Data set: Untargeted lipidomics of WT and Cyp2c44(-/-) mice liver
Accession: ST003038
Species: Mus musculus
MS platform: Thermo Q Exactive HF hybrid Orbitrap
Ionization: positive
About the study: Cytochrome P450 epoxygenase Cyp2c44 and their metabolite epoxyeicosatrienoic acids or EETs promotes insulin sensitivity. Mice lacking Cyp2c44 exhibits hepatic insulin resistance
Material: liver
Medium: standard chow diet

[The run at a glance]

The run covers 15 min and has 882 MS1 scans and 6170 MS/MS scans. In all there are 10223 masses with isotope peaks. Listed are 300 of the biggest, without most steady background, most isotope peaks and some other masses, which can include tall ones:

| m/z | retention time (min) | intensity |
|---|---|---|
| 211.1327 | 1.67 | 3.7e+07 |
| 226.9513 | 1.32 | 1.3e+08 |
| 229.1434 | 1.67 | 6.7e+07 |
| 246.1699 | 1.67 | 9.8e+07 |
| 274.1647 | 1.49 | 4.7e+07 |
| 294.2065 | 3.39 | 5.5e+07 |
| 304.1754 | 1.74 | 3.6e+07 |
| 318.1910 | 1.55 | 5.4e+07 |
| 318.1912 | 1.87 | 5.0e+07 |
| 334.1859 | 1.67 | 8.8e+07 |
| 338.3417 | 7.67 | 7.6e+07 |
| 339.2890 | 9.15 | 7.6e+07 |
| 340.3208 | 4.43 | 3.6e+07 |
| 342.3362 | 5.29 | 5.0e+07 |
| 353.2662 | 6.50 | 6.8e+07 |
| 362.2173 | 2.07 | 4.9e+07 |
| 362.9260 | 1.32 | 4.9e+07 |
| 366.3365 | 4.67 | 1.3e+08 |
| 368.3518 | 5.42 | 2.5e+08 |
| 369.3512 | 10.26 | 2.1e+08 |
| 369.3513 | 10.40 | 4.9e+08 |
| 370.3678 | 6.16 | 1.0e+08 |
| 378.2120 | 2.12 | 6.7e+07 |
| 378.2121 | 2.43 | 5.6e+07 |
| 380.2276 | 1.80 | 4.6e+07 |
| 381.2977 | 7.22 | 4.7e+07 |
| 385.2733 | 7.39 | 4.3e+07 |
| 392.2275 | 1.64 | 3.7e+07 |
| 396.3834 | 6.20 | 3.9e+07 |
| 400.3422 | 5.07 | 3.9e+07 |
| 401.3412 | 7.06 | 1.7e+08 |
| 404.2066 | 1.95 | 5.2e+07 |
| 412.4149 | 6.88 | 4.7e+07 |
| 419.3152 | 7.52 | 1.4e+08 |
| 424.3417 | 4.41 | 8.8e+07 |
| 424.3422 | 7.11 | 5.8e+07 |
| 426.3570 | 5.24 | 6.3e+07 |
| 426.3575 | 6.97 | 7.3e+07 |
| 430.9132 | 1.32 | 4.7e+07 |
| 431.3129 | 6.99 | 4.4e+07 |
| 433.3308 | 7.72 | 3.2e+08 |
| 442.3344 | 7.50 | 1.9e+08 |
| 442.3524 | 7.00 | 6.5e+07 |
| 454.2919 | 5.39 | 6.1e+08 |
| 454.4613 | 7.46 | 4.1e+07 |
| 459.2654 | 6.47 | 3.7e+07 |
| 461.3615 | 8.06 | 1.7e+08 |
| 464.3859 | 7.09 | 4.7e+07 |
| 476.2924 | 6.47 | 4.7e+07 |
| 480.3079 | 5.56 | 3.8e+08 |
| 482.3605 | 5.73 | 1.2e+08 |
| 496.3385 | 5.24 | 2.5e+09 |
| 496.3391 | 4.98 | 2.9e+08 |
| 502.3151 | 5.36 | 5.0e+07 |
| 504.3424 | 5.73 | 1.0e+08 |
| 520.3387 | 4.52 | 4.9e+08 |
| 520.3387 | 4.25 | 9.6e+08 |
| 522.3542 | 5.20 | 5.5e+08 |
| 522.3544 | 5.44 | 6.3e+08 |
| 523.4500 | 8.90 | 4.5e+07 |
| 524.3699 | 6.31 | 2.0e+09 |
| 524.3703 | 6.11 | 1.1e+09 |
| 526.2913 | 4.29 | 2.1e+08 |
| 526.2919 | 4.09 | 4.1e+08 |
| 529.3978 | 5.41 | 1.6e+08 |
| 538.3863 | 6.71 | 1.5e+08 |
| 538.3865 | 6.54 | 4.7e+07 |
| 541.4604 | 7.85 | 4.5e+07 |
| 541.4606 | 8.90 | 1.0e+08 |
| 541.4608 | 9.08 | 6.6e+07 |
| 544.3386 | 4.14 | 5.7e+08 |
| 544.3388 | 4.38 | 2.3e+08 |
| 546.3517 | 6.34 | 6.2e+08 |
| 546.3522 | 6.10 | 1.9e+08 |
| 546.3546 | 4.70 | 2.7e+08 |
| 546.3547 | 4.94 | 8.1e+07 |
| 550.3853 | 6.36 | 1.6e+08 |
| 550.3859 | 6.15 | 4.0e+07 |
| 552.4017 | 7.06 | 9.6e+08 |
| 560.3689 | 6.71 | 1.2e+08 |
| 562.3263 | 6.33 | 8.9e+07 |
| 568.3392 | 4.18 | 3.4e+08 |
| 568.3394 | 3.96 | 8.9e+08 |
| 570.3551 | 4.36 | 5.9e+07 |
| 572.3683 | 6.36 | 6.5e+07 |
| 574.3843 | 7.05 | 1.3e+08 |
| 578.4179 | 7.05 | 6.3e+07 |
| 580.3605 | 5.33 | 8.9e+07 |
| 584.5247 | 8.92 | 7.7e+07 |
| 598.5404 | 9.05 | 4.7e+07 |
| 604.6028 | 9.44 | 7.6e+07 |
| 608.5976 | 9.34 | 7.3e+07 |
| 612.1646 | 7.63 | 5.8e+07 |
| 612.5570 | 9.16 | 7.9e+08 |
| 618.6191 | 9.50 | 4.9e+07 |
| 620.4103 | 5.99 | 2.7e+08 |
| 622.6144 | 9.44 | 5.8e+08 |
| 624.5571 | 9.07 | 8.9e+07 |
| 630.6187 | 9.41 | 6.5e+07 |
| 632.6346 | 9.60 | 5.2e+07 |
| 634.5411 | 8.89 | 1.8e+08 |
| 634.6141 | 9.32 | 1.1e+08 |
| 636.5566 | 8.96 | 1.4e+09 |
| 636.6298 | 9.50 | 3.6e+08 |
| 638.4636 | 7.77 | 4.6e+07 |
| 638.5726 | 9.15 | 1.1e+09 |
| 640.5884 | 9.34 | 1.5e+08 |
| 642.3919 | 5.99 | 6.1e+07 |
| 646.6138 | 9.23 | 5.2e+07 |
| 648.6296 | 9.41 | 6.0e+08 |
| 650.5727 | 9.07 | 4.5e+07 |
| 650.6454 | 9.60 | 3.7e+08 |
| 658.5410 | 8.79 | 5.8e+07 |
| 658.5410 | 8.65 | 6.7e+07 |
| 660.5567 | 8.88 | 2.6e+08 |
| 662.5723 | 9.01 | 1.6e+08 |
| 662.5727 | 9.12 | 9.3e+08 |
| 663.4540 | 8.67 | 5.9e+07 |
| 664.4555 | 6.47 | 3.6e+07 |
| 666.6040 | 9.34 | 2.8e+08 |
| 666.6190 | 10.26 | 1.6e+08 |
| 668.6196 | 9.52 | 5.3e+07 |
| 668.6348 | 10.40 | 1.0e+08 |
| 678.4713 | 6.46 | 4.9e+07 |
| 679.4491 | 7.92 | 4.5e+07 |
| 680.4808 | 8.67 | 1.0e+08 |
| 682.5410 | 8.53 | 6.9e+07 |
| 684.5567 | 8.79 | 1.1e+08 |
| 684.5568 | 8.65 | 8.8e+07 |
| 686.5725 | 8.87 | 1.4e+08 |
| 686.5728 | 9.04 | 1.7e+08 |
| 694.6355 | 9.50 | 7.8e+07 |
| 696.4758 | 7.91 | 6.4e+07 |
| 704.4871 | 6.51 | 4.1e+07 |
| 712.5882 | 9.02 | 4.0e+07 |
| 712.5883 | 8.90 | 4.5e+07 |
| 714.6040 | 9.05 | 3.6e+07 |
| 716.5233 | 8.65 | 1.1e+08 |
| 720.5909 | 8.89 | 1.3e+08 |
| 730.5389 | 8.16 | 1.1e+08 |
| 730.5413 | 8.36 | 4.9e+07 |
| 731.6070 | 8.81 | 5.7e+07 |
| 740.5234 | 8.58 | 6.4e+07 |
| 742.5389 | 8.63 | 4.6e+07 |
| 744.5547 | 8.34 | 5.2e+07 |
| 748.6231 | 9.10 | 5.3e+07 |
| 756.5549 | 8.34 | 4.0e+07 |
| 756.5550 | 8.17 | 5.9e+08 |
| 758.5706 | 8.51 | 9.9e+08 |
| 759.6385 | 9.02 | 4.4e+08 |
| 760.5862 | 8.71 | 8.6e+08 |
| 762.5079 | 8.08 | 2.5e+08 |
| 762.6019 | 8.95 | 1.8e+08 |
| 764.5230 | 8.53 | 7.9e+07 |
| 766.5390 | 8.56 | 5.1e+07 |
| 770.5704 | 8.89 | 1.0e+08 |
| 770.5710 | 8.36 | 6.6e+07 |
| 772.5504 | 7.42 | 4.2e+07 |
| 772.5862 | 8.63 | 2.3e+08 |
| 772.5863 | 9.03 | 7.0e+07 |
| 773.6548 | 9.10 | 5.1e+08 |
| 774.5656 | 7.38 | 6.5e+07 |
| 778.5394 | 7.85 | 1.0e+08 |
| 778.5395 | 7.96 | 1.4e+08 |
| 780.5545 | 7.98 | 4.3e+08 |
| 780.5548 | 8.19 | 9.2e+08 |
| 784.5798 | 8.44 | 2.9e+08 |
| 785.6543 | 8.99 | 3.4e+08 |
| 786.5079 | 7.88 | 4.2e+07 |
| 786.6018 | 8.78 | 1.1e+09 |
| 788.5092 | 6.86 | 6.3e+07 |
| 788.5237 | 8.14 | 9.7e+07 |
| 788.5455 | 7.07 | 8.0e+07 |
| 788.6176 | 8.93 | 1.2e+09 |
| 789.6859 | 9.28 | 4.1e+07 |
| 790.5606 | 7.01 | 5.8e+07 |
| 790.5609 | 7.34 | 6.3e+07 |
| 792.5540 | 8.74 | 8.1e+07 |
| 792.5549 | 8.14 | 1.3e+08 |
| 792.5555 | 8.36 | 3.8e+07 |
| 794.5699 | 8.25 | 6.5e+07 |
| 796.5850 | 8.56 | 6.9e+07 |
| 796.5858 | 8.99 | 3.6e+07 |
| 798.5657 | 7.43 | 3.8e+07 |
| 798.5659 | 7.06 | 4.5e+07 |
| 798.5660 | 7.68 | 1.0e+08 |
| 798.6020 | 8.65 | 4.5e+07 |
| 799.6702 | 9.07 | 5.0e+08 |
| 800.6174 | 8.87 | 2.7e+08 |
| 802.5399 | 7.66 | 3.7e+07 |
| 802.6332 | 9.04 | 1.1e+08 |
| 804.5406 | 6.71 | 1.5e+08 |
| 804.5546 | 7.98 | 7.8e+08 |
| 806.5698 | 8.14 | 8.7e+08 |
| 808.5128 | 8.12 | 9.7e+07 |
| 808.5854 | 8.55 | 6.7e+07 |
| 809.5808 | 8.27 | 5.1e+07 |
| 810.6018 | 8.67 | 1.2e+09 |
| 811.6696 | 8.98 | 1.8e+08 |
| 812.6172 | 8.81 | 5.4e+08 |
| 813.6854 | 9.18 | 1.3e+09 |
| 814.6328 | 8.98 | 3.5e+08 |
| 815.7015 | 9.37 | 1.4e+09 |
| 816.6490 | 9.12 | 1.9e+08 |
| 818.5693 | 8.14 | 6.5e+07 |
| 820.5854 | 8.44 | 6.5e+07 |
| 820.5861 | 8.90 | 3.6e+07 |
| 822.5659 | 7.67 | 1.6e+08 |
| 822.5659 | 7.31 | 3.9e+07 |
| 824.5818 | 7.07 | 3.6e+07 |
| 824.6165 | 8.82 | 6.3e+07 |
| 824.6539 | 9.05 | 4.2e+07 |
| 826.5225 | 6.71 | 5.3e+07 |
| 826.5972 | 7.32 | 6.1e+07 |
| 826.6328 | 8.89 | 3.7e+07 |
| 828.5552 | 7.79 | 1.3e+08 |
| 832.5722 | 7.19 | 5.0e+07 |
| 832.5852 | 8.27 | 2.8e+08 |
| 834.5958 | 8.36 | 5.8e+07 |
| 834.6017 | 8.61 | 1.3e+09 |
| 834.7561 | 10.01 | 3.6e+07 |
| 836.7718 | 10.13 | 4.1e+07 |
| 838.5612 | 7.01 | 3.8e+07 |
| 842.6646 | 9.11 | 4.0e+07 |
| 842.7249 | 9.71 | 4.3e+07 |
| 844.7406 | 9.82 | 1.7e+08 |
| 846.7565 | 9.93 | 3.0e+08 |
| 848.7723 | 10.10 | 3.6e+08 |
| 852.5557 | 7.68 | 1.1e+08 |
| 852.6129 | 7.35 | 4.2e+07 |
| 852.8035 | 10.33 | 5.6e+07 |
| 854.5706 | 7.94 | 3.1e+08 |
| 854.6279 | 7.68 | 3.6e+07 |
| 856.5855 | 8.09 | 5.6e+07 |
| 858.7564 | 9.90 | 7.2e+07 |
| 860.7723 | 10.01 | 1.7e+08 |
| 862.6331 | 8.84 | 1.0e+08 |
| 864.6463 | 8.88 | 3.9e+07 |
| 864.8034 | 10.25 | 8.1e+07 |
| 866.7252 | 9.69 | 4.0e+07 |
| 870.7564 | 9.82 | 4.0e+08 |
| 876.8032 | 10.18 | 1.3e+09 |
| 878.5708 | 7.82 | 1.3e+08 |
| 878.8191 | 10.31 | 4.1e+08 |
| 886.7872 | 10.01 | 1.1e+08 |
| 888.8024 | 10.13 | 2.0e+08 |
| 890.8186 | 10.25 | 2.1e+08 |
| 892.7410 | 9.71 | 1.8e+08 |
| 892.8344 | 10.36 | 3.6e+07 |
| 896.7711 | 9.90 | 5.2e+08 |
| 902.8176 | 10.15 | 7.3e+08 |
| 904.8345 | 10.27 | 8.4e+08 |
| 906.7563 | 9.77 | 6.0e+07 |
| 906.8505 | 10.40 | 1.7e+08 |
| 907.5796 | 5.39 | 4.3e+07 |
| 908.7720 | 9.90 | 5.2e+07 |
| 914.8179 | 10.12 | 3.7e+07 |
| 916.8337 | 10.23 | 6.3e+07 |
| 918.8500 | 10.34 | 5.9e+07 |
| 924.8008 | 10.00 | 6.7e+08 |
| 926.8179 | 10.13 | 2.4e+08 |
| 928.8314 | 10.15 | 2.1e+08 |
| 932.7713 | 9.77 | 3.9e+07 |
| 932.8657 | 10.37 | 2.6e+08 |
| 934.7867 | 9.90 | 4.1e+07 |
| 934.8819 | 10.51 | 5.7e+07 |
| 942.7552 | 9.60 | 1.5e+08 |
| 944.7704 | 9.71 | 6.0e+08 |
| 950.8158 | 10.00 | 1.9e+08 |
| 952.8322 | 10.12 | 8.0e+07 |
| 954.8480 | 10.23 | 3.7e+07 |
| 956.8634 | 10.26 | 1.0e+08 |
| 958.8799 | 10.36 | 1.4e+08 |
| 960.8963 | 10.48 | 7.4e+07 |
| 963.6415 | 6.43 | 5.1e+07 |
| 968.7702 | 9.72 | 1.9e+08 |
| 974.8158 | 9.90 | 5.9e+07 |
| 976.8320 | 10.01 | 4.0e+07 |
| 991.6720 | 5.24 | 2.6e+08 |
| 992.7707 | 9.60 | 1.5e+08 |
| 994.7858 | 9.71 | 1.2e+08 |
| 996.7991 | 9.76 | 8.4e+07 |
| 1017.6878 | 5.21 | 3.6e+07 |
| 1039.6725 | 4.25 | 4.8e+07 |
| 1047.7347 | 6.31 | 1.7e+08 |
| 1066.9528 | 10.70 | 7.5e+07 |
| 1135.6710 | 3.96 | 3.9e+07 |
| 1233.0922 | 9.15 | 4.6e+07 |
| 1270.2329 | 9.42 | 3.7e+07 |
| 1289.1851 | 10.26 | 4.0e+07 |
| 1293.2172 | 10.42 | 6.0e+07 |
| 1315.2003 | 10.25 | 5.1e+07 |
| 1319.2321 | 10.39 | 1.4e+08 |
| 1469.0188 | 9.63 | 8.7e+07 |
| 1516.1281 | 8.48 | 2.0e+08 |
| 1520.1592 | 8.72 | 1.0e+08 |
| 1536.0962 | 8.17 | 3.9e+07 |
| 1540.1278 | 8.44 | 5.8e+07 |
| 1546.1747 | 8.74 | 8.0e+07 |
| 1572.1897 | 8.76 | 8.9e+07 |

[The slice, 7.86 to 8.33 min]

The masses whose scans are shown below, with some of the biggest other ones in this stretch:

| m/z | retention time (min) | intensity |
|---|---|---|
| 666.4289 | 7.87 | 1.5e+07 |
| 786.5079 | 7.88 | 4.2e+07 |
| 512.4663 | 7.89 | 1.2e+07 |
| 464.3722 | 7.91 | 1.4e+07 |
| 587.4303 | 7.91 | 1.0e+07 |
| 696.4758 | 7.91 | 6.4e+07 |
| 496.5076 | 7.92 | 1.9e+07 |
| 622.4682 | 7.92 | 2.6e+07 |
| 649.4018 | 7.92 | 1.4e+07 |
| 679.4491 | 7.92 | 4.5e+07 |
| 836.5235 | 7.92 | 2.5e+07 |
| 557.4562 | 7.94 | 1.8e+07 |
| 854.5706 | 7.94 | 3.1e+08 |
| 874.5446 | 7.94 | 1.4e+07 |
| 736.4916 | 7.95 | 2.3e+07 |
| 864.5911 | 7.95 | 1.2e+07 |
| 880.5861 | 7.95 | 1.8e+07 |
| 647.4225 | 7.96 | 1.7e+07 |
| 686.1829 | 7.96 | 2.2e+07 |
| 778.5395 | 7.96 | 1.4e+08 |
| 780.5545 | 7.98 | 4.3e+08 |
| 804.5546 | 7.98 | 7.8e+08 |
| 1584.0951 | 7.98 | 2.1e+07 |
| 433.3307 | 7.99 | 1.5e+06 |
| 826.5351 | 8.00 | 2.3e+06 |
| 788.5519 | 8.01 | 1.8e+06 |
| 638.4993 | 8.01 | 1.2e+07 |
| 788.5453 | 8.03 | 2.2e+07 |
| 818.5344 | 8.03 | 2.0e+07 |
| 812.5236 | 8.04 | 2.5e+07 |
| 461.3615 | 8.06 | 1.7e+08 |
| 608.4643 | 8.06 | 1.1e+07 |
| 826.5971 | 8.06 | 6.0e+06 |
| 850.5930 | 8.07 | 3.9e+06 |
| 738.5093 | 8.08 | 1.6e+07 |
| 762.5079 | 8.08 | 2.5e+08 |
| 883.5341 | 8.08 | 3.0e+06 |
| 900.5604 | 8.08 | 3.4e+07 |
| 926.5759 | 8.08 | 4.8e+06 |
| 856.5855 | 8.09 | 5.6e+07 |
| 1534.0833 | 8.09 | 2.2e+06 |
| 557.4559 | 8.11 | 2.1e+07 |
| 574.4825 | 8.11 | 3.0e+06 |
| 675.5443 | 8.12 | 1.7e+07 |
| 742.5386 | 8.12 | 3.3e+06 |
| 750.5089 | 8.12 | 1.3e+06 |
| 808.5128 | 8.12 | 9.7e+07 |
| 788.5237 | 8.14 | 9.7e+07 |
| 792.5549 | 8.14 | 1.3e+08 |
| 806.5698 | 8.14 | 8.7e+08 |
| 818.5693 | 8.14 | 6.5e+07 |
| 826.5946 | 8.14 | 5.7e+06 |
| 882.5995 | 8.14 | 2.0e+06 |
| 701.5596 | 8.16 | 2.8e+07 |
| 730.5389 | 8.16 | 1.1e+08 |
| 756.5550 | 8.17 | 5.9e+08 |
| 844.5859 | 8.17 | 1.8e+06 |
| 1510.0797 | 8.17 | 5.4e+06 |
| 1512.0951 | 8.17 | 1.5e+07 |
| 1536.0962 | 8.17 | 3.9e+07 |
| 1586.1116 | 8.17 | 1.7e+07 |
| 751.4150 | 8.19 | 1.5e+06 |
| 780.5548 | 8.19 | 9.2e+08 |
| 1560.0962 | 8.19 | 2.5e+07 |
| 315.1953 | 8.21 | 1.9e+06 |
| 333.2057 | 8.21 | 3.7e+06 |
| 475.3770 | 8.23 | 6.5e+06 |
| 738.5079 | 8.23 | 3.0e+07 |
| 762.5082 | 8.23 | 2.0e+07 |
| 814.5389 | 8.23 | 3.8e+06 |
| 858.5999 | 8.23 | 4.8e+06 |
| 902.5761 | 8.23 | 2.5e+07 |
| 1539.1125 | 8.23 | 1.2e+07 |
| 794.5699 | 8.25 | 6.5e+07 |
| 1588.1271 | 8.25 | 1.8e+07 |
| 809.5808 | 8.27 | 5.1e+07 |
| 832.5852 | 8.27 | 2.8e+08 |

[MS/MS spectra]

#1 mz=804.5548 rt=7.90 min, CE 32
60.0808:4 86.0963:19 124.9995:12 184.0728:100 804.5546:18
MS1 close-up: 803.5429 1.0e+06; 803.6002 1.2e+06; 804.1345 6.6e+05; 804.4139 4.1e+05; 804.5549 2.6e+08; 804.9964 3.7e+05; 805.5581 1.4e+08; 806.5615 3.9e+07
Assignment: Assigned product ions: 184.0728 C5H15NO4P+, 124.9995 C2H6O4P+, 86.0963 C5H12N+. Lipid: PC 38:7 (C46H78NO8P, [M+H]+).

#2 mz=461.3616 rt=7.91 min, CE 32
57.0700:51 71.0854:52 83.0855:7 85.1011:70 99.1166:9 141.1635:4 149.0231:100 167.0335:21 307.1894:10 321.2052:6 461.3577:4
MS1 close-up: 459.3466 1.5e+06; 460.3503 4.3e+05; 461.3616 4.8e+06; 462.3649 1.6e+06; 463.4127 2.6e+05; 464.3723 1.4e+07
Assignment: Tentatively CC(C)CCCCCCCCOC(=O)c1ccccc1C(=O)OCCCCCCCC(C)C or a related isomer (C29H48O4, [M+H]+). Likely class: Benzene and substituted derivatives.
Chance of each structure for C29H48O4 [M+H]+:
  CC(C)CCCCCCCCOC(=O)c1ccccc1C(=O)OCCCCCCCC(C)C: 8%
  1-O-decyl 2-O-undecyl benzene-1,2-dicarboxylate, CCCCCCCCCCCOC(=O)c1ccccc1C(=O)OCCCCCCCCCC: 8%
  CC(C)CCCCCCCCCCOC(=O)c1ccccc1C(=O)OCCCCCC(C)C: 5%
  1-O-decyl 2-O-(9-methyldecyl) benzene-1,2-dicarboxylate, CCCCCCCCCCOC(=O)c1ccccc1C(=O)OCCCCCCCCC(C)C: 4%
  2-O-(8-methylnonyl) 1-O-undecyl benzene-1,2-dicarboxylate, CCCCCCCCCCCOC(=O)c1ccccc1C(=O)OCCCCCCCC(C)C: 3%
  not listed: 72%

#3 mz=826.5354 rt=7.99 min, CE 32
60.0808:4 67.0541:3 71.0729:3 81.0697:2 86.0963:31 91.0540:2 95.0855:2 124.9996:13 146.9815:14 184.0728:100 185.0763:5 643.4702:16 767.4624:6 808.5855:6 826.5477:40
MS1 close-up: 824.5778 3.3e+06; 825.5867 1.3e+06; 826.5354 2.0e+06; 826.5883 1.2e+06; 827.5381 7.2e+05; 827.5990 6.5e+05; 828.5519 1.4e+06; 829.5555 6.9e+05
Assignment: Appears at about the same time as scan 1, and the two masses fit one molecule, C46H78NO8P, as [M+H]+ there and [M+Na]+ here. So this ion is probably C46H78NNaO8P+.

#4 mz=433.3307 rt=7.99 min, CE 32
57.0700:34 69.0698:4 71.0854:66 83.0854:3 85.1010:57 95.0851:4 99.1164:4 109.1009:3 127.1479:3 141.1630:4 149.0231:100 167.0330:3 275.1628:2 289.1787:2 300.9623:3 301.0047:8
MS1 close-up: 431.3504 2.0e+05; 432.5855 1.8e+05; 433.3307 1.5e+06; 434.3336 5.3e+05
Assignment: Fragments: 149.0231 C8H5O3+, 71.0854 C5H11+. C27H45O4+; most likely C27H44O4 as [M+H]+. No structure assigned. Likely class: Benzene and substituted derivatives.
Chance of each structure for C27H44O4 [M+H]+:
  CC(C)CCCCCCCOC(=O)c1ccccc1C(=O)OCCCCCCC(C)C: 14%
  2-O-decyl 1-O-nonyl benzene-1,2-dicarboxylate, CCCCCCCCCCOC(=O)c1ccccc1C(=O)OCCCCCCCCC: 9%
  not listed: 77%

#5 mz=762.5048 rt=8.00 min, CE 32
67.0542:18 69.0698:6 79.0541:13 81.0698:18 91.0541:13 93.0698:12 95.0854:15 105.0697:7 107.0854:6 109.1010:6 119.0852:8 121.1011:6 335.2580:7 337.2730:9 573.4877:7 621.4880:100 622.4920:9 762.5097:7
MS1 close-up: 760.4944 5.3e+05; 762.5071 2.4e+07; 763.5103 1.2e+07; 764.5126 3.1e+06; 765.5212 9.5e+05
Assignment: Peaks explained: 95.0854 C7H11+, 91.0541 C7H7+, 81.0698 C6H9+, 67.0542 C5H7+. [M+H]+ of PE 38:7, C43H72NO8P (rule-based lipid annotation).

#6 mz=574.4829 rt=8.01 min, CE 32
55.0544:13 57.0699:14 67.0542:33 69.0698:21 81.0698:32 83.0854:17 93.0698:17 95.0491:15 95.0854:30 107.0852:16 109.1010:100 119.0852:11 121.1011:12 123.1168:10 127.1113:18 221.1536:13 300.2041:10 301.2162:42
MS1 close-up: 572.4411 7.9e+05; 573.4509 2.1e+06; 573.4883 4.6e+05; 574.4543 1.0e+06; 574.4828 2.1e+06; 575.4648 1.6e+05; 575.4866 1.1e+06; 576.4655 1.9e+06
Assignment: C36H64NO4+; most likely C36H60O4 as [M+NH4]+. No structure assigned.

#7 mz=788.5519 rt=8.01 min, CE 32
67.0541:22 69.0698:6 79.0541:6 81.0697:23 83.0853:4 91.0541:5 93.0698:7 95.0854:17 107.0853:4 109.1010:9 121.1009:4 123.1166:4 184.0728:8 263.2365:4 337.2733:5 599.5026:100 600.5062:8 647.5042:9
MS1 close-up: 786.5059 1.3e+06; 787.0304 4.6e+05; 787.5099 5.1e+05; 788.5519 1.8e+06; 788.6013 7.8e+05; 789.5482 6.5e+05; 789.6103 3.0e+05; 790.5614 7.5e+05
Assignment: By mass alone: 109.1010 C8H13+, 95.0854 C7H11+, 93.0698 C7H9+, 81.0697 C6H9+, 67.0541 C5H7+. No confident formula. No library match.

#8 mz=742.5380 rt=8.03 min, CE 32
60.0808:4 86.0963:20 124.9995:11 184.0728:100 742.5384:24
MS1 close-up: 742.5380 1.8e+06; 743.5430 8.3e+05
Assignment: Fragments: 184.0728 C5H15NO4P+, 124.9995 C2H6O4P+, 86.0963 C5H12N+. The ion is C41H77NO8P+. Likely class: Glycerophospholipids.

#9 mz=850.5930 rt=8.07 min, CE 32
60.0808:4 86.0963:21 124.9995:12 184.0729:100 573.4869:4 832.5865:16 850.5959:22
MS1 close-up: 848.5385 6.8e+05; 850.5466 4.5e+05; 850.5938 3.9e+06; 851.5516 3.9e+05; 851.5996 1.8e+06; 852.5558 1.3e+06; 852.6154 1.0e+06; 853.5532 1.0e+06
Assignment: C48H85NO9P+; most likely C48H84NO9P as [M+H]+. No structure assigned. Likely class: Glycerophospholipids. A better scan would help confirm this.

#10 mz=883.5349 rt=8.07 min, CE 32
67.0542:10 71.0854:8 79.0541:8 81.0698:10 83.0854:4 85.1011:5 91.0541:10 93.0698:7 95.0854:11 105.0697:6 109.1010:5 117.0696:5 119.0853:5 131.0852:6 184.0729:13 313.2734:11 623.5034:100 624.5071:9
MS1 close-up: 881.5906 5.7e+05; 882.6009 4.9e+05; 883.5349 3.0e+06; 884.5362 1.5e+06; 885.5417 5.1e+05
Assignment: Assigned product ions: 313.2734 C19H37O3+, 95.0854 C7H11+, 91.0541 C7H7+, 81.0698 C6H9+, 71.0854 C5H11+, 67.0542 C5H7+. [M+H]+ of PI 38:6, C47H79O13P.

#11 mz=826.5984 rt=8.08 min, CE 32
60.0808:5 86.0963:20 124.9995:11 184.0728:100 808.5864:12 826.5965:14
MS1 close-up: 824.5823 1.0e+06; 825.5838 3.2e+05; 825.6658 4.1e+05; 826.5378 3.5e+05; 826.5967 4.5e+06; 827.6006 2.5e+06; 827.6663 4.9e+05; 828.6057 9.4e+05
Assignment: Mass differences fit H2O to 808.5864. Fragments: 184.0728 C5H15NO4P+, 86.0963 C5H12N+. C46H85NO9P+; most likely C46H84NO9P as [M+H]+. No structure assigned. Likely class: Glycerophospholipids.

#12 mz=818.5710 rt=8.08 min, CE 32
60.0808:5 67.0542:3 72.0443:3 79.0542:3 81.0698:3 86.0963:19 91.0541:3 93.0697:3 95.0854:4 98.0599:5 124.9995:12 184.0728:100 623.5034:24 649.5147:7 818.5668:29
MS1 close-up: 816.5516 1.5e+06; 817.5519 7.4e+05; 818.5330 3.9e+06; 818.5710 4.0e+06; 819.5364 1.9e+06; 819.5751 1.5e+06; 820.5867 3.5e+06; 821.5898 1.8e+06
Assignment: The ion is C47H81NO8P+. Likely class: Glycerophospholipids.

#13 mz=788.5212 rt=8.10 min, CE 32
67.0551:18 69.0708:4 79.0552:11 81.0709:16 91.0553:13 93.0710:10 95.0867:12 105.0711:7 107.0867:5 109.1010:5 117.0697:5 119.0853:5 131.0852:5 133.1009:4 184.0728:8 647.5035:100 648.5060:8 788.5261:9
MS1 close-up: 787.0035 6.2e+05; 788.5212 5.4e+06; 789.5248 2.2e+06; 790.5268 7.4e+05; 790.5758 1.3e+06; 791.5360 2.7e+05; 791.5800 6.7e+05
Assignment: Fragment formulas: 184.0728 C5H15NO4P+, 67.0551 C5H7+. The ion is C45H75NO8P+. Likely class: Glycerophospholipids.

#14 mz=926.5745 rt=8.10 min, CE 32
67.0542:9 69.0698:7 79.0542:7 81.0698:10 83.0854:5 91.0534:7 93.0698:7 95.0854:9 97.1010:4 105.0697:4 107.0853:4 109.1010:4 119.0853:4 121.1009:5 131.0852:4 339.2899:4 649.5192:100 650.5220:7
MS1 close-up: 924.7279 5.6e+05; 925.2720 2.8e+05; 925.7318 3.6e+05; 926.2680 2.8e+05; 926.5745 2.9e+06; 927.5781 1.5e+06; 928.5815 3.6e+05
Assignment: Assigned ions: 81.0698 C6H9+, 67.0542 C5H7+. [M+NH4]+ of PI 40:7, C49H81O13P (rule-based lipid annotation).

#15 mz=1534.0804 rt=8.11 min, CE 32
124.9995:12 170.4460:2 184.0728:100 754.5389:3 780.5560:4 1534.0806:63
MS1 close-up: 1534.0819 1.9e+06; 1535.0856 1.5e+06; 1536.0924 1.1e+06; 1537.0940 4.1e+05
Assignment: [2M+Na]+ of PC 34:3, C42H78NO8P. Another ion of the same compound would help confirm this.

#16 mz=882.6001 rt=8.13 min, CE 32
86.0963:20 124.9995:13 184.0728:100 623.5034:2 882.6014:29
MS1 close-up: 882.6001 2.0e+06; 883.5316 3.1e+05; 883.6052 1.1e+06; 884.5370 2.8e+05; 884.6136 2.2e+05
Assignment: Assigned ions: 184.0728 C5H15NO4P+, 86.0963 C5H12N+. Level 3: PC 44:10 | C52H84NO8P | [M+H]+.

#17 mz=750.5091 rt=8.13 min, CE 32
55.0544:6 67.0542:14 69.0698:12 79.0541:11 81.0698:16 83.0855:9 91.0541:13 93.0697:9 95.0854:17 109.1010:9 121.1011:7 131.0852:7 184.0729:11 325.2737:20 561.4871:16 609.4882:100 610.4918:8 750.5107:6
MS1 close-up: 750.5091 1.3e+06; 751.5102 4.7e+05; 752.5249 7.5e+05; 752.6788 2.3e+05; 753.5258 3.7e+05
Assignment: Assigned ions: 325.2737 C20H37O3+, 95.0854 C7H11+. The ion is C42H73NO8P+. Likely class: Glycerophospholipids.

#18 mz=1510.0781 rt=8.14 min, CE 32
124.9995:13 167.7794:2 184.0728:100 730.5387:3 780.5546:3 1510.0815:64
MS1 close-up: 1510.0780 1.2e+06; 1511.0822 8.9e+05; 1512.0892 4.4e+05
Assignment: Tentative composition C82H156N2NaO16P2+.

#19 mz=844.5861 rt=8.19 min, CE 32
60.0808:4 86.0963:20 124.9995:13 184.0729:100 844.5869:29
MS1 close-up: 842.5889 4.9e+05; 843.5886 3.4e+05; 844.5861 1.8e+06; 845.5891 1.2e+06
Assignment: Assigned product ions: 184.0729 C5H15NO4P+, 86.0963 C5H12N+. Tentative composition C49H83NO8P+. Likely class: Glycerophospholipids.

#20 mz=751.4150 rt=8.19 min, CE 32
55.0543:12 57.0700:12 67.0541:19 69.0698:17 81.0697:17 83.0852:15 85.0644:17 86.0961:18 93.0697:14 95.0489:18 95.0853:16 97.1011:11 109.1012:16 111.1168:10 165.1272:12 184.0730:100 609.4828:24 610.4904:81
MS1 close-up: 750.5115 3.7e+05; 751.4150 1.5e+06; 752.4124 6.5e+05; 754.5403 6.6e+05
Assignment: By mass alone: 109.1012 C8H13+, 86.0961 C5H12N+, 81.0697 C6H9+, 69.0698 C5H9+, 67.0541 C5H7+. No confident formula. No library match.

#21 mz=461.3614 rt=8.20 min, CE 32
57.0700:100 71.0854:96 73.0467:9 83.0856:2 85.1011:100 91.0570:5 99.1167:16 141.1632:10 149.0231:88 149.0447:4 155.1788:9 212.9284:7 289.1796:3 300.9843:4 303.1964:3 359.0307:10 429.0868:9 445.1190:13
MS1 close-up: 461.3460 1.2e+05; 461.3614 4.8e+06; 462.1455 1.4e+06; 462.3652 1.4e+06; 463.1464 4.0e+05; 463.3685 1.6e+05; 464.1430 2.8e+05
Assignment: Assigned product ions: 149.0231 C8H5O3+, 141.1632 C10H21+, 99.1167 C7H15+, 85.1011 C6H13+, 71.0854 C5H11+, 57.0700 C4H9+. Tentatively CC(C)CCCCCCCCOC(=O)c1ccccc1C(=O)OCCCCCCCC(C)C or a related isomer (C29H48O4, [M+H]+). Likely class: Benzene and substituted derivatives.
Chance of each structure for C29H48O4 [M+H]+:
  CC(C)CCCCCCCCOC(=O)c1ccccc1C(=O)OCCCCCCCC(C)C: 8%
  1-O-decyl 2-O-undecyl benzene-1,2-dicarboxylate, CCCCCCCCCCCOC(=O)c1ccccc1C(=O)OCCCCCCCCCC: 8%
  CC(C)CCCCCCCCCCOC(=O)c1ccccc1C(=O)OCCCCCC(C)C: 5%
  1-O-decyl 2-O-(9-methyldecyl) benzene-1,2-dicarboxylate, CCCCCCCCCCOC(=O)c1ccccc1C(=O)OCCCCCCCCC(C)C: 4%
  2-O-(8-methylnonyl) 1-O-undecyl benzene-1,2-dicarboxylate, CCCCCCCCCCCOC(=O)c1ccccc1C(=O)OCCCCCCCC(C)C: 3%
  not listed: 72%

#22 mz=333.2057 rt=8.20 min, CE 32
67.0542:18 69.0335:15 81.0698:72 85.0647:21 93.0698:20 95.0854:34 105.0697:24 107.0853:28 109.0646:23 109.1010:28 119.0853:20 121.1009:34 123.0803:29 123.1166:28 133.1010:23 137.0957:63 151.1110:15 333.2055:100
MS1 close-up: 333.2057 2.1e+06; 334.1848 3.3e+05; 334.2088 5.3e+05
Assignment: Assigned ions: 137.0957 C9H13O+, 81.0698 C6H9+. The ion is C20H29O4+.

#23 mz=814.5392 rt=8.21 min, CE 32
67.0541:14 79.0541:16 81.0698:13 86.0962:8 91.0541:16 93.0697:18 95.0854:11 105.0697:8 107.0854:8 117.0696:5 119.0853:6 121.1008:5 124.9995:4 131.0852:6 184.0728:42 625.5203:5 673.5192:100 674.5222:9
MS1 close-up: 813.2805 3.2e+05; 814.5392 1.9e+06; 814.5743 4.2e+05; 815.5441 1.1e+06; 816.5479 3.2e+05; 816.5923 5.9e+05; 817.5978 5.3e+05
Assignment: The ion is C45H78NNaO8P+. Likely class: Glycerophospholipids. Another ion of the same compound would help confirm this.

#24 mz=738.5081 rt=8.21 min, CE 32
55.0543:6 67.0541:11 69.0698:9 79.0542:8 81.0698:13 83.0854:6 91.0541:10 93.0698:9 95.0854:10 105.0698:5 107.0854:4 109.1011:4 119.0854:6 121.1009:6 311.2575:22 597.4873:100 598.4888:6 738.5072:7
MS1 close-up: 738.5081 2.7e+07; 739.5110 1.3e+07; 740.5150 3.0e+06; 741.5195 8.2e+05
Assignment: Fragments: 311.2575 C19H35O3+, 95.0854 C7H11+, 91.0541 C7H7+, 81.0698 C6H9+, 69.0698 C5H9+, 67.0541 C5H7+. Fragments are those of a phosphatidylethanolamine. Mass fits PE 36:5, C41H72NO8P, as [M+H]+.

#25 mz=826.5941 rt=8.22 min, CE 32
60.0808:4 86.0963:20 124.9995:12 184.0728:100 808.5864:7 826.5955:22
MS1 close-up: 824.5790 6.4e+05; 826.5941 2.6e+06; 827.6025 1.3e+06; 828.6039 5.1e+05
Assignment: Fragments: 808.5864 C46H83NO8P+, 184.0728 C5H15NO4P+, 124.9995 C2H6O4P+, 86.0963 C5H12N+, 60.0808 C3H10N+. C46H85NO9P+; most likely C46H84NO9P as [M+H]+. No structure assigned. Likely class: Glycerophospholipids.

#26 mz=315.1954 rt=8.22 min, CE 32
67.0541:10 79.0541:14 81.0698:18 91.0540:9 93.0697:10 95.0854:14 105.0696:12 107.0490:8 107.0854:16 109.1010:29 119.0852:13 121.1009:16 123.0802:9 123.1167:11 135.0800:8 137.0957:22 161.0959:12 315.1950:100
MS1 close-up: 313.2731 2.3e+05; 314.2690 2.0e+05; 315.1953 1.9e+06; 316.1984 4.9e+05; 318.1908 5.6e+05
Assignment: Fragments: 137.0957 C9H13O+, 109.1010 C8H13+. The ion is C20H27O3+.

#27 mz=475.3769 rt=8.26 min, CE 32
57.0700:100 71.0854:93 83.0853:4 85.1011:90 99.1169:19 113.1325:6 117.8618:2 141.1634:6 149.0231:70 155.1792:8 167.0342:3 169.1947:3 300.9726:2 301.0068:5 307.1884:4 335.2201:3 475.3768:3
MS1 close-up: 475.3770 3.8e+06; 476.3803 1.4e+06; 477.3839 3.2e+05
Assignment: Peaks explained: 71.0854 C5H11+, 57.0700 C4H9+. C30H51O4+; most likely C30H50O4 as [M+H]+. No structure assigned. Likely class: Benzene and substituted derivatives.
Chance of each structure for C30H50O4 [M+H]+:
  bis(9-methyldecyl) benzene-1,2-dicarboxylate, CC(C)CCCCCCCCOC(=O)c1ccccc1C(=O)OCCCCCCCCC(C)C: 15%
  Diundecyl phthalate, CCCCCCCCCCCOC(=O)c1ccccc1C(=O)OCCCCCCCCCCC: 7%
  bis(3,7,7-trimethyloctyl) benzene-1,2-dicarboxylate, CC(CCCC(C)(C)C)CCOC(=O)c1ccccc1C(=O)OCCC(C)CCCC(C)(C)C: 5%
  not listed: 73%

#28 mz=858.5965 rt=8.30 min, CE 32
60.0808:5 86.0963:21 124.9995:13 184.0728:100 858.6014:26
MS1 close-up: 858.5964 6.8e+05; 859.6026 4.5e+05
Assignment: PC 42:8, C50H84NO8P, [M+H]+; phosphatidylcholine by its class-specific fragments. Sum composition; the individual chains are not resolved.

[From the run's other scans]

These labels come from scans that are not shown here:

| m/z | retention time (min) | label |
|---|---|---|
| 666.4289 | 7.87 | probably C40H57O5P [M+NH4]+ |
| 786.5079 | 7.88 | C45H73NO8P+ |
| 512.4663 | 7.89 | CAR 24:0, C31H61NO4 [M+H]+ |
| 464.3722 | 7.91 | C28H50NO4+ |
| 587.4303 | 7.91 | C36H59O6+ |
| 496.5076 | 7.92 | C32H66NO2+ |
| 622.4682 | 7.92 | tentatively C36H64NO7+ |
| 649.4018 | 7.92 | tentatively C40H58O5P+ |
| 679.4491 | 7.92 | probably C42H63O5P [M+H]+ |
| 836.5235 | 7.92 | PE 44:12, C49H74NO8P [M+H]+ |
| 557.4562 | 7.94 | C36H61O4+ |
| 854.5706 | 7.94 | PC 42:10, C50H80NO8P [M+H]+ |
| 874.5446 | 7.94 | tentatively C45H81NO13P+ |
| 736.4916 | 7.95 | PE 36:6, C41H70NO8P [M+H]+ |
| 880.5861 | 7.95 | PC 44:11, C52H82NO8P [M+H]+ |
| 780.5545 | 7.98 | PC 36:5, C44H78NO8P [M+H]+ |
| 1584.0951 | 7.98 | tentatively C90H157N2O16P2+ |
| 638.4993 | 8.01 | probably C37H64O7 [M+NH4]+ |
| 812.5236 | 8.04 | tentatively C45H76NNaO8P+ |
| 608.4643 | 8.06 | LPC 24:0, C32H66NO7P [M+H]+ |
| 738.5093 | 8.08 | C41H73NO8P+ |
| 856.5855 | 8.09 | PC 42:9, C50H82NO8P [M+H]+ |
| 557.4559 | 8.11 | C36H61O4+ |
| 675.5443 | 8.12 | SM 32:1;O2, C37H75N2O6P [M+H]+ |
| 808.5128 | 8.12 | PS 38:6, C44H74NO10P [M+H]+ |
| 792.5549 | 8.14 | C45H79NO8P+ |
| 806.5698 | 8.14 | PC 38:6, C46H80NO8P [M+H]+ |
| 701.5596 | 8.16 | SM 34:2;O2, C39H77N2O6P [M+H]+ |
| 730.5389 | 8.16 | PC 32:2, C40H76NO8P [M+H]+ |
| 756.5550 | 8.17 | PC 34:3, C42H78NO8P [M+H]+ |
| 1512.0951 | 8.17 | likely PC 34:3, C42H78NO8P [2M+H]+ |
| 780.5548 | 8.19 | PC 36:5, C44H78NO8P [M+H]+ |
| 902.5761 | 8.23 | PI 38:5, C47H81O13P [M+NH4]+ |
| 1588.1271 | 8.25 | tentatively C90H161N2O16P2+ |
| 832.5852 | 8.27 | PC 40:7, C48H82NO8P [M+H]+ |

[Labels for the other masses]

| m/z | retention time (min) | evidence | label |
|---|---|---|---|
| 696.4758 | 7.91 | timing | probably [M+NH4]+ of the molecule that gives 679.4491 (C42H63O5P) |
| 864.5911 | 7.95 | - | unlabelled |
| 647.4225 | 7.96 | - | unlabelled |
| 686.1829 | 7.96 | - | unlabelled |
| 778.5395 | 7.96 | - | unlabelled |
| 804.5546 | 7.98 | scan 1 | PC 38:7, C46H78NO8P [M+H]+ |
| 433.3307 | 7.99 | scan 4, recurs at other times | probably C27H44O4 [M+H]+ (perhaps background, or a peak's tail) |
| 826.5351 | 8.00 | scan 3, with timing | probably [M+Na]+ of the molecule that gives 804.5546 (PC 38:7) |
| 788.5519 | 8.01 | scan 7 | unlabelled |
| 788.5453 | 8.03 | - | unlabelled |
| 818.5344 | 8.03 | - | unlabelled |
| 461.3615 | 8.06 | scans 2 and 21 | tentatively CC(C)CCCCCCCCOC(=O)c1ccccc1C(=O)OCCCCCCCC(C)C or an isomer, C29H48O4 [M+H]+, usually a lab contaminant |
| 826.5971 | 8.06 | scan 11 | probably C46H84NO9P [M+H]+ |
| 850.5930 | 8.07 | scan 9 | probably C48H84NO9P [M+H]+ |
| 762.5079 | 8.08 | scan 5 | PE 38:7, C43H72NO8P [M+H]+ |
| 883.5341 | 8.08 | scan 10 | PI 38:6, C47H79O13P [M+H]+ |
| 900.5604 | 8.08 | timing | probably [M+NH4]+ of the molecule that gives 883.5341 (PI 38:6) |
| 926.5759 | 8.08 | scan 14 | PI 40:7, C49H81O13P [M+NH4]+ |
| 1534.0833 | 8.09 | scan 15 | likely PC 34:3, C42H78NO8P [2M+Na]+ |
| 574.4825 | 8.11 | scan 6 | probably C36H60O4 [M+NH4]+ |
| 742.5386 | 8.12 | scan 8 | C41H77NO8P+ |
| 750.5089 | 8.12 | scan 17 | C42H73NO8P+ |
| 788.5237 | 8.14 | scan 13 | C45H75NO8P+ |
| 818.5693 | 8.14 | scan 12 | C47H81NO8P+ |
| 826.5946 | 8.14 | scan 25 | probably C46H84NO9P [M+H]+ |
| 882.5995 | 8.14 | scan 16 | PC 44:10, C52H84NO8P [M+H]+ |
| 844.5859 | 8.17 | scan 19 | tentatively C49H83NO8P+ |
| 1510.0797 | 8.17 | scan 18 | tentatively C82H156N2NaO16P2+ |
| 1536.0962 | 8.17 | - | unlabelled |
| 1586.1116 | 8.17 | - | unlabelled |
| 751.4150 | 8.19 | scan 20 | unlabelled |
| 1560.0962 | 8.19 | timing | probably [2M+H]+ of the molecule that gives 780.5548 (PC 36:5) |
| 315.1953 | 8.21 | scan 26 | C20H27O3+ |
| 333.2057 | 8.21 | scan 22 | C20H29O4+ |
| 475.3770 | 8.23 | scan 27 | probably C30H50O4 [M+H]+ |
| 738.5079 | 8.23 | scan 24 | PE 36:5, C41H72NO8P [M+H]+ |
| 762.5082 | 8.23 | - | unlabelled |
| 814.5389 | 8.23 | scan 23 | probably C45H78NNaO8P+ |
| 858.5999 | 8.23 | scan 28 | PC 42:8, C50H84NO8P [M+H]+ |
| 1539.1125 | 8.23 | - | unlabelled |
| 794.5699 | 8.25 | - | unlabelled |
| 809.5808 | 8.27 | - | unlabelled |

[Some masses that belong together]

- At 7.92 min, 2 masses probably come from one molecule, C42H63O5P: 679.4491 [M+H]+ and 696.4758 [M+NH4]+.
- At 7.98 min, 2 masses probably come from one molecule, PC 38:7 (C46H78NO8P): 804.5546 [M+H]+ and 826.5351 [M+Na]+.
- At 8.08 min, 2 masses probably come from one molecule, PI 38:6 (C47H79O13P): 883.5341 [M+H]+ and 900.5604 [M+NH4]+.
- At 8.19 min, 2 masses probably come from one molecule, PC 36:5 (C44H78NO8P): 780.5548 [M+H]+ and 1560.0962 [2M+H]+.